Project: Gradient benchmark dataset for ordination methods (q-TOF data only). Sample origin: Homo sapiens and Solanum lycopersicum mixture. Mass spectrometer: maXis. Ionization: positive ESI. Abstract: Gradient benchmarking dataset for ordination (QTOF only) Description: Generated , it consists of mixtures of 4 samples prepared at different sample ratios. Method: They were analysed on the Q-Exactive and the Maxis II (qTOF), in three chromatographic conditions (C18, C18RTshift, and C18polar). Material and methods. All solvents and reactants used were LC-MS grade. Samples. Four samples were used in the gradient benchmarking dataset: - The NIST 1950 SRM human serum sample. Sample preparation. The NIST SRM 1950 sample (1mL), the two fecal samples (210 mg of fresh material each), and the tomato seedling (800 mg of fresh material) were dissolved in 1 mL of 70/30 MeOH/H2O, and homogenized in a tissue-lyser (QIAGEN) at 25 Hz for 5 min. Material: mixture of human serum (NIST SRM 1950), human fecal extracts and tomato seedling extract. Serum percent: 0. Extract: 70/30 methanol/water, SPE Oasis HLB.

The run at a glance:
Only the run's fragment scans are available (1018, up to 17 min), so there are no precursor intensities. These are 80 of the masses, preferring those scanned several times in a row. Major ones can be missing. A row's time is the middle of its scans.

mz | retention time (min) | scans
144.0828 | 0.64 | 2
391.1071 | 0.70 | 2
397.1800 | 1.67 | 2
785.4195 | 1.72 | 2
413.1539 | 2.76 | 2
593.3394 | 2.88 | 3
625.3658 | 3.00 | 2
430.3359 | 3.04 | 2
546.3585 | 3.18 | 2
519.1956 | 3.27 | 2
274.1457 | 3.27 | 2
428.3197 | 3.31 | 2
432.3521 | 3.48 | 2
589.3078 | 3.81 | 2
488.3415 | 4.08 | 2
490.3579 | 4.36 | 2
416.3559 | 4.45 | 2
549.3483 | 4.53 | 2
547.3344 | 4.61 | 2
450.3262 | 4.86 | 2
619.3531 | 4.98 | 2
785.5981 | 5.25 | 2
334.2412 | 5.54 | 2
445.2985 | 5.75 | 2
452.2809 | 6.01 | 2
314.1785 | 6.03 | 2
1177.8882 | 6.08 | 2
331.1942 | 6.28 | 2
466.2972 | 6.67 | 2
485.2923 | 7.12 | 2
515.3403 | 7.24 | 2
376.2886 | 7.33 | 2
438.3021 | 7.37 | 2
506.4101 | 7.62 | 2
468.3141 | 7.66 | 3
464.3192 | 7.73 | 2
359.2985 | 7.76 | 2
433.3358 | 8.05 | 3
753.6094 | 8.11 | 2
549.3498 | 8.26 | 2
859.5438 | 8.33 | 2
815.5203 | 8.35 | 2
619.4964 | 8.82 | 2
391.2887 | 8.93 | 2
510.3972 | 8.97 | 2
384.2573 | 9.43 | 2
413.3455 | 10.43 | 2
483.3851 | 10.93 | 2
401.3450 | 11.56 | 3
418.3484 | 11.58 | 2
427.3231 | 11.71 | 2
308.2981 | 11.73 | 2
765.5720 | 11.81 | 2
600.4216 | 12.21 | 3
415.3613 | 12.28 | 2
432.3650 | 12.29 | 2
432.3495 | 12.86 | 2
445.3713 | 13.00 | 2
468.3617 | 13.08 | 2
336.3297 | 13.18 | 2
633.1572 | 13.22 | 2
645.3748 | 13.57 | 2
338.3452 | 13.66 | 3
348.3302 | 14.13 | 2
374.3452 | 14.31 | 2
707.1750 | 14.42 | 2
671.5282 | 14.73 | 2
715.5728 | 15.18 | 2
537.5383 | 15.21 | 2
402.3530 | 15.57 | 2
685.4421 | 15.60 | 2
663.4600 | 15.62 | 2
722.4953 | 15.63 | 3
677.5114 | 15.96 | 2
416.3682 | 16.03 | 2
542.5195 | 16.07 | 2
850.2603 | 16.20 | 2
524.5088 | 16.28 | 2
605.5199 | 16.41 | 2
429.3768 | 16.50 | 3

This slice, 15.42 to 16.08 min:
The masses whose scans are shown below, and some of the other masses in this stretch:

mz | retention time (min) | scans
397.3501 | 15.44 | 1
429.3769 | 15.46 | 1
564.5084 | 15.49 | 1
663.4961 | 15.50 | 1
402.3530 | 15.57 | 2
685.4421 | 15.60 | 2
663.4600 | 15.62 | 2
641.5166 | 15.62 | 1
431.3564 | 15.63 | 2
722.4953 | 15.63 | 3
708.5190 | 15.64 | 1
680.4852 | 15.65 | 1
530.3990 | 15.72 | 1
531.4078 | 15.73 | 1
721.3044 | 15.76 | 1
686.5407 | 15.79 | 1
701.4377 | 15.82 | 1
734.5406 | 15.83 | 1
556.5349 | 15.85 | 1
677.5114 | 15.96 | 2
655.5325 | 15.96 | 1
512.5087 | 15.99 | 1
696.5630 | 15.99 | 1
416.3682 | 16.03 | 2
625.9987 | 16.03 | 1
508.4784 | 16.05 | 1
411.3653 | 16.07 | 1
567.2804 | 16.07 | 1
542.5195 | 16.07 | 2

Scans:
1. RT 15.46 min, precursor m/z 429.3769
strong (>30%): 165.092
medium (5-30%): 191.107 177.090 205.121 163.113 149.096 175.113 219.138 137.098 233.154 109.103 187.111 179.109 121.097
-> C29H49O2+; most likely C29H48O2 as [M+H]+. No structure assigned. Likely class: Prenol lipids.
Peak formulas, by exact mass:
  149.096 C10H13O+
  163.113 C11H15O+
  165.092 C10H13O2+
  175.113 C12H15O+
  187.111 C13H15O+
  191.107 C12H15O2+
  219.138 C14H19O2+
  233.154 C15H21O2+ loss of C14H28

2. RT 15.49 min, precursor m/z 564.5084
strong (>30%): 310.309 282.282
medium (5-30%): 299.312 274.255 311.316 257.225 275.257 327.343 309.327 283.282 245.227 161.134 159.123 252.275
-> Fragments with one fitting formula: 161.134 C12H17+.

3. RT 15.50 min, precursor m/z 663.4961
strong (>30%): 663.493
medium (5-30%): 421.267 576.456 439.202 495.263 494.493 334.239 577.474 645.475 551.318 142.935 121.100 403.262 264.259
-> Ion formula probably C36H68N2NaO7+. A better scan would help confirm this.

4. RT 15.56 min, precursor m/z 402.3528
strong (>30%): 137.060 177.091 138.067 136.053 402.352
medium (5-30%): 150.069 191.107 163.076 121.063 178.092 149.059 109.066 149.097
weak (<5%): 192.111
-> Fragments with one fitting formula: 149.097 C10H13O+, 109.066 C7H9O+.

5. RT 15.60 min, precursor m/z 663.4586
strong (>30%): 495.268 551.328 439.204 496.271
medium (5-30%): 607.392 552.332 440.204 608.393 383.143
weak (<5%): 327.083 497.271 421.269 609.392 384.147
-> C42H63O4P, seen as [M+H]+. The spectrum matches Tris(2,4-di-tert-butylphenyl)phosphate, CC(C)(C)c1ccc(OP(=O)(Oc2ccc(C(C)(C)C)cc2C(C)(C)C)Oc2ccc(C(C)(C)C)cc2C(C)(C)C)c(C(C)(C)C)c1 (MSI level 2). Compound class: Organic acids and derivatives > Organic phosphoric acids and derivatives.
Peak formulas, by exact mass:
  383.143 C22H24O4P+
  439.204 C26H32O4P+
  495.268 C30H40O4P+ loss of C12H24
  551.328 C34H48O4P+ loss of C8H16
  607.392 C38H56O4P+ loss of C4H8

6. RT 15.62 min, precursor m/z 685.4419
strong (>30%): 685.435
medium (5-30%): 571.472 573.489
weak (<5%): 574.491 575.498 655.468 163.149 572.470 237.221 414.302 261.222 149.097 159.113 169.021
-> Elutes with scan 5, and the two masses fit one molecule, C42H63O4P, as [M+H]+ there and [M+Na]+ here. The ion is then C42H63NaO4P+.

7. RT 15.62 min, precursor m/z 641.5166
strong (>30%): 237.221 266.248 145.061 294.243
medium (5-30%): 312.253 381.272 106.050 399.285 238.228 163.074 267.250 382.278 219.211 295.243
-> C36H69N2O7+; most likely C36H68N2O7 as [M+H]+. No structure assigned.
Candidates for C36H68N2O7 [M+H]+, with the chance of each:
  Topostin D (D640), CCCCCCCCCCCCCC(CC(=O)NCC(=O)NC(CO)C(=O)O)OC(=O)CCCCCCCCCCCC(C)C 0.21
  CC(C)CCCCCCCCCCCC(=O)OC(CCCCCCCCCCC(C)C)CC(=O)NCC(=O)NC(CO)C(=O)O 0.20
  NAGlySer 15:0/16:0, CCCCCCCCCCCCCCC(=O)OC(CCCCCCCC)CCCCCCC(=O)NCC(=O)NC(CO)C(=O)O 0.13
  none of these 0.46
Peak formulas, by exact mass:
  106.050 C3H8NO3+
  145.061 C5H9N2O3+
  219.211 C16H27+
  237.221 C16H29O+
  266.248 C17H32NO+
  294.243 C18H32NO2+
  295.243 C22H31+
  312.253 C18H34NO3+
  399.285 C21H39N2O5+

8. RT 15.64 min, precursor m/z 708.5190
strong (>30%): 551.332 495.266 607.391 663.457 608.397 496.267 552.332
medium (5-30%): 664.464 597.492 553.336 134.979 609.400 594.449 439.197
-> Mass differences fit C2H7N to 663.457.

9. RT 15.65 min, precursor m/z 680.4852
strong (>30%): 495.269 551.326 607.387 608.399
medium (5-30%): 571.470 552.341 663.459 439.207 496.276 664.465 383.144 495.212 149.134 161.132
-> Comes out with scan 5, and the two masses fit one molecule, C42H63O4P, as [M+H]+ there and [M+NH4]+ here. Likely Tris(2,4-di-tert-butylphenyl)phosphate, CC(C)(C)c1ccc(OP(=O)(Oc2ccc(C(C)(C)C)cc2C(C)(C)C)Oc2ccc(C(C)(C)C)cc2C(C)(C)C)c(C(C)(C)C)c1 (C42H63O4P, [M+NH4]+).

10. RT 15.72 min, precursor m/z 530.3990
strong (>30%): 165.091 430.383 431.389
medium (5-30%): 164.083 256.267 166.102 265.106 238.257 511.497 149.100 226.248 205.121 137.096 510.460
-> Ranked ion formulas (unconfirmed): C27H58NNaO5P+, score 0.45.

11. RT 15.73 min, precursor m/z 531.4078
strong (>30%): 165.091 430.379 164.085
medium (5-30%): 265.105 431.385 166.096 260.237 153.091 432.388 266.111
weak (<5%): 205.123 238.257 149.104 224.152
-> Ion formula probably C33H55O5+. A better scan would help confirm this.

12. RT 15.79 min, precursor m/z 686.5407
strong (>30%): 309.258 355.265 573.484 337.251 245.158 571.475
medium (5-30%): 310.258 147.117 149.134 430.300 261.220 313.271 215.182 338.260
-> The ion is C42H72NO6+.

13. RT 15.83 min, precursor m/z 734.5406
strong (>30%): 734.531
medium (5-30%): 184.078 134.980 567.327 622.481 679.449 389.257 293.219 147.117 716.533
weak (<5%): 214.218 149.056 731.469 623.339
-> Ion formula probably C44H73NNaO6+. Another ion of the same compound would help confirm this.

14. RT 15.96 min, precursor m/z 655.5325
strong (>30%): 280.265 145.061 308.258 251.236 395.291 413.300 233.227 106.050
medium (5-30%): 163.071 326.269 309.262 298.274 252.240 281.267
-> Tentatively CC(C)CCCCCCCCCCCC(=O)OC(CCCCCCCCCCCC(C)C)CC(=O)NCC(=O)NC(CO)C(=O)O or a related isomer (C37H70N2O7, [M+H]+).
Candidates for C37H70N2O7 [M+H]+, with the chance of each:
  CC(C)CCCCCCCCCCCC(=O)OC(CCCCCCCCCCCC(C)C)CC(=O)NCC(=O)NC(CO)C(=O)O 0.38
  NAGlySer 15:0/17:0, CCCCCCCCCCCCCCC(=O)OC(CCCCCCCC)CCCCCCCC(=O)NCC(=O)NC(CO)C(=O)O 0.05
  none of these 0.57
Peak formulas, by exact mass:
  106.050 C3H8NO3+
  145.061 C5H9N2O3+
  163.071 C5H11N2O4+
  233.227 C17H29+
  280.265 C18H34NO+
  298.274 C18H36NO2+
  308.258 C19H34NO2+
  326.269 C19H36NO3+
  395.291 C22H39N2O4+
  413.300 C22H41N2O5+

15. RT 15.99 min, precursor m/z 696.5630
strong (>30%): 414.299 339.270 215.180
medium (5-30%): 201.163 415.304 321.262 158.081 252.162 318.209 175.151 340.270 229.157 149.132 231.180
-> The ion is C44H74NO5+. A better scan would help confirm this.

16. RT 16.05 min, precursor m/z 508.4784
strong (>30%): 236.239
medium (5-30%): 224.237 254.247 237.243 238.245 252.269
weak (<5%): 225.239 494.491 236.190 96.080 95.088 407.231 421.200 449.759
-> A weak lead: Cer 32:2;O2, C32H61NO3, [M+H]+. A better scan would help confirm this.
Peak formulas, by exact mass:
  224.237 C15H30N+
  236.239 C16H30N+
  252.269 C17H34N+
  254.247 C16H32NO+

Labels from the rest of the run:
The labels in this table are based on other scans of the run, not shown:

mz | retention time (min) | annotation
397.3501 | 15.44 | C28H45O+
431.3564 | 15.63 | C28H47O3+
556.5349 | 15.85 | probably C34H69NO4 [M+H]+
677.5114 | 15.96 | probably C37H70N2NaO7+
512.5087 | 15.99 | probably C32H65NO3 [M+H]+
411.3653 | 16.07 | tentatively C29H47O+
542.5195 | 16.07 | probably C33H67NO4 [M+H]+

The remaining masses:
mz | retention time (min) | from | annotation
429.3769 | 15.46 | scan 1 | probably C29H48O2 [M+H]+
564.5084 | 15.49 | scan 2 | unknown
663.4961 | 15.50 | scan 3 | tentatively C36H68N2NaO7+
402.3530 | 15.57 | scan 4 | unknown
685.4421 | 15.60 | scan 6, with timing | probably [M+Na]+ of the molecule that gives 663.4600 (putatively Tris(2,4-di-tert-butylphenyl)phosphate), usually a lab contaminant
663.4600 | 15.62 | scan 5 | putatively Tris(2,4-di-tert-butylphenyl)phosphate, C42H63O4P [M+H]+, usually a lab contaminant
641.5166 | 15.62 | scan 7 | probably C36H68N2O7 [M+H]+
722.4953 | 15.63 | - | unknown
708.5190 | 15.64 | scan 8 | unknown
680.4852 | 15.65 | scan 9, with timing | probably [M+NH4]+ of the molecule that gives 663.4600 (putatively Tris(2,4-di-tert-butylphenyl)phosphate), usually a lab contaminant
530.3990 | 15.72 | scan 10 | unknown
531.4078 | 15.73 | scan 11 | tentatively C33H55O5+
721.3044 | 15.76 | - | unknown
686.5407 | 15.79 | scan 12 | probably C42H72NO6+
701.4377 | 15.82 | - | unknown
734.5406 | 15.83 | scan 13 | tentatively C44H73NNaO6+
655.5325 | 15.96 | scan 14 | tentatively CC(C)CCCCCCCCCCCC(=O)OC(CCCCCCCCCCCC(C)C)CC(=O)NCC(=O)NC(CO)C(=O)O or an isomer, C37H70N2O7 [M+H]+
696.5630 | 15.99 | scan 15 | probably C44H74NO5+
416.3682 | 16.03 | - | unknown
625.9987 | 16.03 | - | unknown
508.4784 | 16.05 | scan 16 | tentatively Cer 32:2;O2, C32H61NO3 [M+H]+
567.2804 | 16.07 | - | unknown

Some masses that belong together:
- At 15.62 min, 3 masses probably come from one molecule, putatively Tris(2,4-di-tert-butylphenyl)phosphate (C42H63O4P), usually a lab contaminant: 663.4600 [M+H]+, 685.4421 [M+Na]+ and 680.4852 [M+NH4]+.